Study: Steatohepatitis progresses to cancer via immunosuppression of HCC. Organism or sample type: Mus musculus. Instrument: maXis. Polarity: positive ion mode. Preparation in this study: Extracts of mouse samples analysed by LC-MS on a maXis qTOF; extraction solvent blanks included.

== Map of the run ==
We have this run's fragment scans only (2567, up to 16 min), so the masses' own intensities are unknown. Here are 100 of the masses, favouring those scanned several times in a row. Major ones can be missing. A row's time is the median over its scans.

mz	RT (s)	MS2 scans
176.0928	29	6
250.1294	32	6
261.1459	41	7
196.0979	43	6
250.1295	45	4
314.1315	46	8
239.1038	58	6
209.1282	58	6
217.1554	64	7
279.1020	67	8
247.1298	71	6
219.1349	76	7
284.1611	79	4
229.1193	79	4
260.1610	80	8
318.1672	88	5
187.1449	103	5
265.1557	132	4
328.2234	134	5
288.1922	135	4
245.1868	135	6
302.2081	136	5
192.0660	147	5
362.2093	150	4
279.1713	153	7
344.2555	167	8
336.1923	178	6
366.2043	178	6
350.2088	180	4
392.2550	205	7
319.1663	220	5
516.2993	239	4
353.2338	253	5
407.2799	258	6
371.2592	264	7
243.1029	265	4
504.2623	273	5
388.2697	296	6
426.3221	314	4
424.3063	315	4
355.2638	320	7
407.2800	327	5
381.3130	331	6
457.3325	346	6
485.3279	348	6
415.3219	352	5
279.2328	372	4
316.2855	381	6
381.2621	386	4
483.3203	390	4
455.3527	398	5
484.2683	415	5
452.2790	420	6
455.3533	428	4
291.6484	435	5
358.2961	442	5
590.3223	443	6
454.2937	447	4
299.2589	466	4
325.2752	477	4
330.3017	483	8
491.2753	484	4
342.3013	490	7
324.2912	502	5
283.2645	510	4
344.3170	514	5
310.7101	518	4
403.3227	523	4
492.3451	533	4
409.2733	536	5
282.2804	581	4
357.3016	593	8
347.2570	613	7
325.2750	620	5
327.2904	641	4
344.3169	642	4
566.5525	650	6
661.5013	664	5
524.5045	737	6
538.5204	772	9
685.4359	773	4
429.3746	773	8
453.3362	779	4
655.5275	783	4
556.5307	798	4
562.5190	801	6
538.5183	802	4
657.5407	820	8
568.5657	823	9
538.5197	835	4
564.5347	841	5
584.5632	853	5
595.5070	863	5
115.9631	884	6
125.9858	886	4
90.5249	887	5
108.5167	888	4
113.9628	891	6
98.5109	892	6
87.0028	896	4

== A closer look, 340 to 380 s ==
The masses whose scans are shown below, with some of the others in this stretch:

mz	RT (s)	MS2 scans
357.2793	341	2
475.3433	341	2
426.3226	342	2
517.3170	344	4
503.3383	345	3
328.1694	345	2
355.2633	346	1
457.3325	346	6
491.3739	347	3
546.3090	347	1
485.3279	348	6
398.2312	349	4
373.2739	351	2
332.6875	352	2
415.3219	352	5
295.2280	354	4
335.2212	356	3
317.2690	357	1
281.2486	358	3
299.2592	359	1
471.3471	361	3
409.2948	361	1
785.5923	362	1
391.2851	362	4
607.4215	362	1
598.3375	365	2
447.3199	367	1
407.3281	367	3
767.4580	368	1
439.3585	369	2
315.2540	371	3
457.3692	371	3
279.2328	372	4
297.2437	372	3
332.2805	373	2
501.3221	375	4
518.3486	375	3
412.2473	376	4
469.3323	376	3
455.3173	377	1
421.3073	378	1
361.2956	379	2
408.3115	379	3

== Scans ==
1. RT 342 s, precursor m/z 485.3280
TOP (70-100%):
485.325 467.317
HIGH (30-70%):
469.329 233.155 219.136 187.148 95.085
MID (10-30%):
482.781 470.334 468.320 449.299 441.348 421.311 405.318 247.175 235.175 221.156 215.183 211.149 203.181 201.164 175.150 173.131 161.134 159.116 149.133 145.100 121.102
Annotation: Composition C30H45O5+; not identified further.
Peaks: 485.325: C30H45O5+ (precursor); 467.317: C30H43O4+ (loss of H2O); 421.311: C29H41O2+ (loss of CH2O2 + H2O); 405.318: C29H41O+ (loss of CH4O4); 233.155: C15H21O2+; 211.149: C16H19+; 203.181: C15H23+; 201.164: C15H21+; 187.148: C14H19+; 173.131: C13H17+; 159.116: C12H15+; 149.133: C11H17+; 145.100: C11H13+; 121.102: C9H13+; 95.085: C7H11+

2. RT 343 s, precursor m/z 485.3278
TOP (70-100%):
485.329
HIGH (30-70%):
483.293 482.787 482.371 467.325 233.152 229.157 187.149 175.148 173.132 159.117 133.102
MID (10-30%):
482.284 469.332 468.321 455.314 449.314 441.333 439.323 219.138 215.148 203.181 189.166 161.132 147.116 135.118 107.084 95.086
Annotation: Tentative composition C30H45O5+.

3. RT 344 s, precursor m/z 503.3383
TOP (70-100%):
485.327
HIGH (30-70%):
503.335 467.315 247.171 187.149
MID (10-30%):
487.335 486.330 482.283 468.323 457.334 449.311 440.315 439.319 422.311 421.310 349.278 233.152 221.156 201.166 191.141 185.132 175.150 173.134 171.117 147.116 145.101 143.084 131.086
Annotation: C30H47O6+; most likely C30H46O6 as [M+H]+. No structure assigned. Class: Prenol lipids.
Peaks: 503.335: C30H47O6+ (precursor); 485.327: C30H45O5+ (loss of H2O); 467.315: C30H43O4+ (loss of 2 H2O); 457.334: C29H45O4+ (loss of CH2O2); 439.319: C29H43O3+ (loss of CH2O2 + H2O); 421.310: C29H41O2+; 233.152: C15H21O2+; 187.149: C14H19+; 185.132: C14H17+; 173.134: C13H17+; 171.117: C13H15+; 147.116: C11H15+; 145.101: C11H13+; 143.084: C11H11+; 131.086: C10H11+

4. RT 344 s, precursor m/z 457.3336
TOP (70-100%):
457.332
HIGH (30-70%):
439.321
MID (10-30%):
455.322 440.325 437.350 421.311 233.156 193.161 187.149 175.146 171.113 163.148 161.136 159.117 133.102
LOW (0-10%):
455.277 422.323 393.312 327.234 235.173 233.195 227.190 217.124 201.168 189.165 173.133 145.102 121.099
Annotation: Composition C29H45O4+; not identified further.
Peaks: 457.332: C29H45O4+ (precursor); 439.321: C29H43O3+ (loss of H2O); 421.311: C29H41O2+ (loss of 2 H2O); 393.312: C28H41O+ (loss of CH2O2 + H2O); 327.234: C22H31O2+ (loss of C7H14O2); 217.124: C14H17O2+; 189.165: C14H21+; 187.149: C14H19+; 173.133: C13H17+; 163.148: C12H19+; 159.117: C12H15+; 145.102: C11H13+; 133.102: C10H13+

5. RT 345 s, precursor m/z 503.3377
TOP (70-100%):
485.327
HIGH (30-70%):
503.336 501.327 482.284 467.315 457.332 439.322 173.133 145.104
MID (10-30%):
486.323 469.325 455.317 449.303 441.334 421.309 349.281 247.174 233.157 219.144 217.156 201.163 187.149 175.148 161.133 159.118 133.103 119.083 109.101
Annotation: Composition C30H47O6+; not identified further.
Peaks: 503.336: C30H47O6+ (precursor); 485.327: C30H45O5+ (loss of H2O); 467.315: C30H43O4+ (loss of 2 H2O); 457.332: C29H45O4+ (loss of CH2O2); 455.317: C29H43O4+ (loss of CH4O2); 449.303: C30H41O3+ (loss of 3 H2O); 441.334: C29H45O3+ (loss of CH2O3); 439.322: C29H43O3+ (loss of CH2O2 + H2O); 421.309: C29H41O2+; 201.163: C15H21+; 187.149: C14H19+; 175.148: C13H19+; 173.133: C13H17+; 161.133: C12H17+; 109.101: C8H13+

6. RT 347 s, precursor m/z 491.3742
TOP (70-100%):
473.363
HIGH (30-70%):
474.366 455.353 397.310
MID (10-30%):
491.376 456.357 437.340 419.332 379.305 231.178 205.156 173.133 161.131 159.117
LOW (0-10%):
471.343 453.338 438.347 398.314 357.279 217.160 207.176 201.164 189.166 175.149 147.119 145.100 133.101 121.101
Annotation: Composition C30H51O5+; not identified further.
Peaks: 491.376: C30H51O5+ (precursor); 473.363: C30H49O4+ (loss of H2O); 455.353: C30H47O3+ (loss of 2 H2O); 437.340: C30H45O2+ (loss of 3 H2O); 419.332: C30H43O+; 397.310: C27H41O2+; 357.279: C24H37O2+ (loss of C6H14O3); 217.160: C15H21O+; 207.176: C14H23O+; 201.164: C15H21+; 175.149: C13H19+; 173.133: C13H17+; 161.131: C12H17+; 159.117: C12H15+; 145.100: C11H13+; 133.101: C10H13+; 121.101: C9H13+

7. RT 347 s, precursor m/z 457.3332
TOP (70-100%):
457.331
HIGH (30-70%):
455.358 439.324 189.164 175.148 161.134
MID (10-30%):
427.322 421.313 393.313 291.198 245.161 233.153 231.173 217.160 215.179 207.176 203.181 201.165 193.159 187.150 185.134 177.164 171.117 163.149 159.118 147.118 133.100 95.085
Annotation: Composition C29H45O4+; not identified further.
Candidates for C29H44O4 [M+H]+, with the chance of each: 16% 30-Norhederagenin, C=C1CCC2(C(=O)O)CCC3(C)C(=CCC4C5(C)CCC(O)C(C)(CO)C5CCC43C)C2C1; 84% other
Peaks: 457.331: C29H45O4+ (precursor); 439.324: C29H43O3+ (loss of H2O); 427.322: C28H43O3+ (loss of CH2O); 421.313: C29H41O2+ (loss of 2 H2O); 393.313: C28H41O+ (loss of CH2O2 + H2O); 233.153: C15H21O2+; 231.173: C16H23O+; 217.160: C15H21O+; 215.179: C16H23+; 203.181: C15H23+; 201.165: C15H21+; 193.159: C13H21O+; 189.164: C14H21+; 177.164: C13H21+; 175.148: C13H19+; 171.117: C13H15+; 163.149: C12H19+; 133.100: C10H13+; 95.085: C7H11+

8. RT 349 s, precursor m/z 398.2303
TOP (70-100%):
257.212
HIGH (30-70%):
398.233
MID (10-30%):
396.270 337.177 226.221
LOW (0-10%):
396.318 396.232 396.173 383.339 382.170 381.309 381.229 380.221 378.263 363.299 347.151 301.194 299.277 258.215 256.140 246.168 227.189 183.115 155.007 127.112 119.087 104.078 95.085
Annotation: lysophosphatidylethanolamine; LPE 12:0; C17H36NO7P; [M+H]+.
Peaks: 398.233: C17H37NO7P+ (precursor); 380.221: C17H35NO6P+ (loss of H2O); 337.177: C15H30O6P+ (loss of C2H7NO); 301.194: C16H30O3P+; 257.212: C15H29O3+ (loss of C2H8NO4P); 127.112: C8H15O+; 95.085: C7H11+

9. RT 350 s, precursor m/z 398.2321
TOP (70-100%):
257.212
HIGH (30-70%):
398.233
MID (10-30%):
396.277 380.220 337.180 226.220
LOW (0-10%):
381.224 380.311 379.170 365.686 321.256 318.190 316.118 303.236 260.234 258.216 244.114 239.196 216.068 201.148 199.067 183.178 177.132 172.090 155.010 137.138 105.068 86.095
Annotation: [M+H]+ of LPE 12:0, C17H36NO7P (rule-based lipid annotation).
Peaks: 398.233: C17H37NO7P+ (precursor); 380.220: C17H35NO6P+ (loss of H2O); 337.180: C15H30O6P+ (loss of C2H7NO); 257.212: C15H29O3+ (loss of C2H8NO4P); 155.010: C3H8O5P+

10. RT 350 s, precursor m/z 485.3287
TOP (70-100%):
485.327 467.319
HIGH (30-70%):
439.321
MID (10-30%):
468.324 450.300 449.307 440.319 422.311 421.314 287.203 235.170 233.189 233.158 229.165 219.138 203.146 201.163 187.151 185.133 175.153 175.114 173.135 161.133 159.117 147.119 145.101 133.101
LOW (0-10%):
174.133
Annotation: Comes out with scan 3, and the two masses fit one molecule, C30H46O6, as [M+H]+ there and [M+H-H2O]+ here. So this ion is probably C30H45O5+.
Peaks: 485.327: C30H45O5+ (precursor); 467.319: C30H43O4+ (loss of H2O); 449.307: C30H41O3+ (loss of 2 H2O); 439.321: C29H43O3+ (loss of CH2O2); 235.170: C15H23O2+; 233.189: C16H25O+; 219.138: C14H19O2+; 201.163: C15H21+; 185.133: C14H17+; 161.133: C12H17+; 159.117: C12H15+; 145.101: C11H13+; 133.101: C10H13+

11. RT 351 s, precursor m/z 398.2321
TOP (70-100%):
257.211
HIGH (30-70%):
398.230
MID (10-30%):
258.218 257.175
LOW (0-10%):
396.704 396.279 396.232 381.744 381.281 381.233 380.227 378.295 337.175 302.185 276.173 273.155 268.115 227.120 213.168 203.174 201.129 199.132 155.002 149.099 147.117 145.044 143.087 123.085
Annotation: lysophosphatidylethanolamine; LPE 12:0; C17H36NO7P; [M+H]+.
Peaks: 398.230: C17H37NO7P+ (precursor); 337.175: C15H30O6P+ (loss of C2H7NO); 276.173: C13H27NO3P+ (loss of C4H10O4); 257.211: C15H29O3+ (loss of C2H8NO4P); 257.175: C14H25O4+; 199.132: C11H19O3+; 147.117: C11H15+

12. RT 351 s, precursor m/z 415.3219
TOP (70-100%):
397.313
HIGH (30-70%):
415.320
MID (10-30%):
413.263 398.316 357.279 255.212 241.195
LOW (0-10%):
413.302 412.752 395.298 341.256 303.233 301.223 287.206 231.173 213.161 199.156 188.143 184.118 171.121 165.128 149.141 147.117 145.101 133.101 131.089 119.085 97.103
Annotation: Composition C27H43O3+; not identified further.
Peaks: 415.320: C27H43O3+ (precursor); 397.313: C27H41O2+ (loss of H2O); 357.279: C24H37O2+ (loss of C3H6O); 303.233: C20H31O2+ (loss of C7H12O); 255.212: C19H27+ (loss of C8H16O3); 241.195: C18H25+ (loss of C9H18O3); 231.173: C16H23O+ (loss of C11H20O2); 165.128: C11H17O+; 147.117: C11H15+; 145.101: C11H13+; 133.101: C10H13+; 119.085: C9H11+

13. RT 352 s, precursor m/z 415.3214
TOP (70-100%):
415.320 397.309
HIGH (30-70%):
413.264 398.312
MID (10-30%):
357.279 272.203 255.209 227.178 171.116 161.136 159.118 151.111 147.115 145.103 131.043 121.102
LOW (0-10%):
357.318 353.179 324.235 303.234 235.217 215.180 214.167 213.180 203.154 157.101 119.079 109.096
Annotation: Composition C27H43O3+; not identified further.
Peaks: 415.320: C27H43O3+ (precursor); 397.309: C27H41O2+ (loss of H2O); 357.279: C24H37O2+ (loss of C3H6O); 255.209: C19H27+ (loss of C8H16O3); 227.178: C17H23+ (loss of C10H20O3); 215.180: C16H23+; 171.116: C13H15+; 157.101: C12H13+; 151.111: C10H15O+; 121.102: C9H13+

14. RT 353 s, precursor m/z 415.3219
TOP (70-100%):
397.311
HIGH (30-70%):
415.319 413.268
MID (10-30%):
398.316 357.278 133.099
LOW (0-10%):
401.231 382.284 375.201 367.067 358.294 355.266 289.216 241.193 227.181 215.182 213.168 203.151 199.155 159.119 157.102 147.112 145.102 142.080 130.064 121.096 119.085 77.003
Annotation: Composition C27H43O3+; not identified further. Class: Steroids and steroid derivatives.
Peaks: 415.319: C27H43O3+ (precursor); 397.311: C27H41O2+ (loss of H2O); 357.278: C24H37O2+ (loss of C3H6O); 289.216: C19H29O2+ (loss of C8H14O); 241.193: C18H25+ (loss of C9H18O3); 227.181: C17H23+ (loss of C10H20O3); 157.102: C12H13+; 119.085: C9H11+

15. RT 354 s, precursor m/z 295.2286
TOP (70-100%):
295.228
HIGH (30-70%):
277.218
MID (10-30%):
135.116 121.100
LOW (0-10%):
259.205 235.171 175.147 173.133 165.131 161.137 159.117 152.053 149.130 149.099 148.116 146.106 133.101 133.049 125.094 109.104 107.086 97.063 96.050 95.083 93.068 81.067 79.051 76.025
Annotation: Composition C18H31O3+; not identified further.
Peaks: 295.228: C18H31O3+ (precursor); 277.218: C18H29O2+ (loss of H2O); 259.205: C18H27O+ (loss of 2 H2O); 235.171: C15H23O2+ (loss of C3H8O); 175.147: C13H19+ (loss of C5H12O3); 159.117: C12H15+; 135.116: C10H15+ (loss of C8H16O3); 133.101: C10H13+ (loss of C8H18O3); 121.100: C9H13+ (loss of C9H18O3); 107.086: C8H11+ (loss of C10H20O3)

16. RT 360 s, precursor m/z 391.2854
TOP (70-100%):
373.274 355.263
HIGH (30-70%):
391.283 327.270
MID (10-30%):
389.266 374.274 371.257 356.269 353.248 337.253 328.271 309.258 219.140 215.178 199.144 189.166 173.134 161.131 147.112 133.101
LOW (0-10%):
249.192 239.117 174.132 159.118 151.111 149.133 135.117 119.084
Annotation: Composition C24H39O4+; not identified further.
Peaks: 391.283: C24H39O4+ (precursor); 373.274: C24H37O3+ (loss of H2O); 355.263: C24H35O2+ (loss of 2 H2O); 337.253: C24H33O+ (loss of 3 H2O); 327.270: C23H35O+ (loss of CH2O2 + H2O); 309.258: C23H33+; 215.178: C16H23+ (loss of C8H16O4); 161.131: C12H17+; 159.118: C12H15+; 151.111: C10H15O+; 149.133: C11H17+; 135.117: C10H15+; 133.101: C10H13+; 119.084: C9H11+

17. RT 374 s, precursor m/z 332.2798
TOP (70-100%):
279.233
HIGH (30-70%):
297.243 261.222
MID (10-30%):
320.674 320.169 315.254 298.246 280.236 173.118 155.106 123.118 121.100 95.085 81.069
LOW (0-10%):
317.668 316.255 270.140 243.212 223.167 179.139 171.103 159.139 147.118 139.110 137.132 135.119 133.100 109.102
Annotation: C18H38NO4+; most likely C18H34O4 as [M+NH4]+. No structure assigned.
Peaks: 315.254: C18H35O4+ (loss of NH3); 297.243: C18H33O3+ (loss of H2O + NH3); 279.233: C18H31O2+ (loss of 2 H2O + NH3); 261.222: C18H29O+; 243.212: C18H27+; 173.118: C9H17O3+ (loss of C9H21NO); 171.103: C9H15O3+; 159.139: C9H19O2+ (loss of C9H19NO2); 155.106: C9H15O2+; 147.118: C11H15+; 139.110: C9H15O+; 137.132: C10H17+; 133.100: C10H13+; 123.118: C9H15+; 121.100: C9H13+; 109.102: C8H13+; 95.085: C7H11+; 81.069: C6H9+

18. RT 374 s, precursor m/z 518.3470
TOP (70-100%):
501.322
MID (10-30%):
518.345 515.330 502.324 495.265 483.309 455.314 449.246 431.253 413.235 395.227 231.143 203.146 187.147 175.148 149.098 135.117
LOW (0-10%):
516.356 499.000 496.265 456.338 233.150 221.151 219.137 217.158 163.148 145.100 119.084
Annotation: Tentative composition C30H48NO6+. Another ion of the same compound would help confirm this.
Peaks: 518.345: C30H48NO6+ (precursor); 501.322: C30H45O6+ (loss of NH3); 483.309: C30H43O5+ (loss of H2O + NH3); 455.314: C29H43O4+ (loss of CH5NO2); 219.137: C14H19O2+; 217.158: C15H21O+; 187.147: C14H19+; 175.148: C13H19+; 163.148: C12H19+; 145.100: C11H13+; 135.117: C10H15+

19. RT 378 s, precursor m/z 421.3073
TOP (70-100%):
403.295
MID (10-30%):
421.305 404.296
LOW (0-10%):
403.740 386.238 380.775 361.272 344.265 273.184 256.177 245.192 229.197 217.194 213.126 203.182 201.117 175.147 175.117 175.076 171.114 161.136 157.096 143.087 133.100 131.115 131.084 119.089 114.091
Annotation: C24H41N2O4+; most likely C24H40N2O4 as [M+H]+. No structure assigned.
Candidates for C24H37NO4 [M+NH4]+, with the chance of each: 10% Edifolone, CC12CCC3C(CC=C4CC5(CCC43CCN)OCCO5)C1CCC21OCCO1; 90% other
Peaks: 421.305: C24H41N2O4+ (precursor); 403.295: C24H39N2O3+ (loss of H2O); 273.184: C18H25O2+ (loss of C6H16N2O2); 217.194: C16H25+; 175.147: C13H19+; 175.076: C11H11O2+; 171.114: C8H15N2O2+; 157.096: C7H13N2O2+; 114.091: C6H12NO+

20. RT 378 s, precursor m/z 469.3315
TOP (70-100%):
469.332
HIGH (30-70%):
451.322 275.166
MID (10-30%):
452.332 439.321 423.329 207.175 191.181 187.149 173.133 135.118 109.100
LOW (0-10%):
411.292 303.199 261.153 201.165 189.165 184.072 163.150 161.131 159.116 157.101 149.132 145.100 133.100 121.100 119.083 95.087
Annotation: Composition C30H45O4+; not identified further.
Peaks: 469.332: C30H45O4+ (precursor); 451.322: C30H43O3+ (loss of H2O); 439.321: C29H43O3+ (loss of CH2O); 411.292: C27H39O3+ (loss of C3H6O); 275.166: C17H23O3+ (loss of C13H22O); 207.175: C14H23O+; 201.165: C15H21+; 191.181: C14H23+; 189.165: C14H21+; 187.149: C14H19+; 173.133: C13H17+; 161.131: C12H17+; 159.116: C12H15+; 157.101: C12H13+; 149.132: C11H17+; 145.100: C11H13+; 135.118: C10H15+; 133.100: C10H13+; 121.100: C9H13+; 109.100: C8H13+; 95.087: C7H11+

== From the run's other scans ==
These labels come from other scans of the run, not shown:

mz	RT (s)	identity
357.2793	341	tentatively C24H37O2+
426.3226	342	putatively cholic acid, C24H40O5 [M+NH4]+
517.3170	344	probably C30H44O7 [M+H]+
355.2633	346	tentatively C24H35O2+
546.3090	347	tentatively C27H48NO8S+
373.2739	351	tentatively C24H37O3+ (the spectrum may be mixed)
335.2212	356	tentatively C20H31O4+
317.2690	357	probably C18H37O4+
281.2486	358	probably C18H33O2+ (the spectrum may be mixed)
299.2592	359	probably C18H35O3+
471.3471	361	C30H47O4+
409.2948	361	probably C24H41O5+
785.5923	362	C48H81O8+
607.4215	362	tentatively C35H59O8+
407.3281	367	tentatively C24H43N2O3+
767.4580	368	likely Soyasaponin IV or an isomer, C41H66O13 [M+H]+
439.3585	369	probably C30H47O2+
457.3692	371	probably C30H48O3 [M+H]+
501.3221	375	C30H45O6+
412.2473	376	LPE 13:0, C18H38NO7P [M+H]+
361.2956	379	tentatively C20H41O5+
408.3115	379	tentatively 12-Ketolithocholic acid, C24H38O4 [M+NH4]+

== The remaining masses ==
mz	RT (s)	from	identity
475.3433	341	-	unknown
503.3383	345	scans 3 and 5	probably C30H46O6 [M+H]+
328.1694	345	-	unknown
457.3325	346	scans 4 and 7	C29H45O4+
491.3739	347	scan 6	C30H51O5+
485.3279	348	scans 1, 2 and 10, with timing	probably [M+H-H2O]+ of the molecule that gives 503.3383 (C30H46O6)
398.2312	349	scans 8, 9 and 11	LPE 12:0, C17H36NO7P [M+H]+
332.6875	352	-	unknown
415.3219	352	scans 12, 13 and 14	C27H43O3+
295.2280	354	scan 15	C18H31O3+
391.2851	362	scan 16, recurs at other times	C24H39O4+ (perhaps background, or a peak's tail)
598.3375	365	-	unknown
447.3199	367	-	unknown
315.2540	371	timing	probably [M+H]+ of the molecule that gives 332.2805 (C18H34O4)
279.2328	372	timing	probably [M+H-2H2O]+ of the molecule that gives 332.2805 (C18H34O4)
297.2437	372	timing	probably [M+H-H2O]+ of the molecule that gives 332.2805 (C18H34O4)
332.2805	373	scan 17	probably C18H34O4 [M+NH4]+
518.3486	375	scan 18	tentatively C30H48NO6+
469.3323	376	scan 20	C30H45O4+
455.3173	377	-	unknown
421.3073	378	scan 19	probably C24H40N2O4 [M+H]+

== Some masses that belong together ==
- At 345 s, 2 masses probably come from one molecule, C30H46O6: 503.3383 [M+H]+ and 485.3279 [M+H-H2O]+.
- At 373 s, 4 masses probably come from one molecule, C18H34O4: 332.2805 [M+NH4]+, 315.2540 [M+H]+, 297.2437 [M+H-H2O]+ and 279.2328 [M+H-2H2O]+.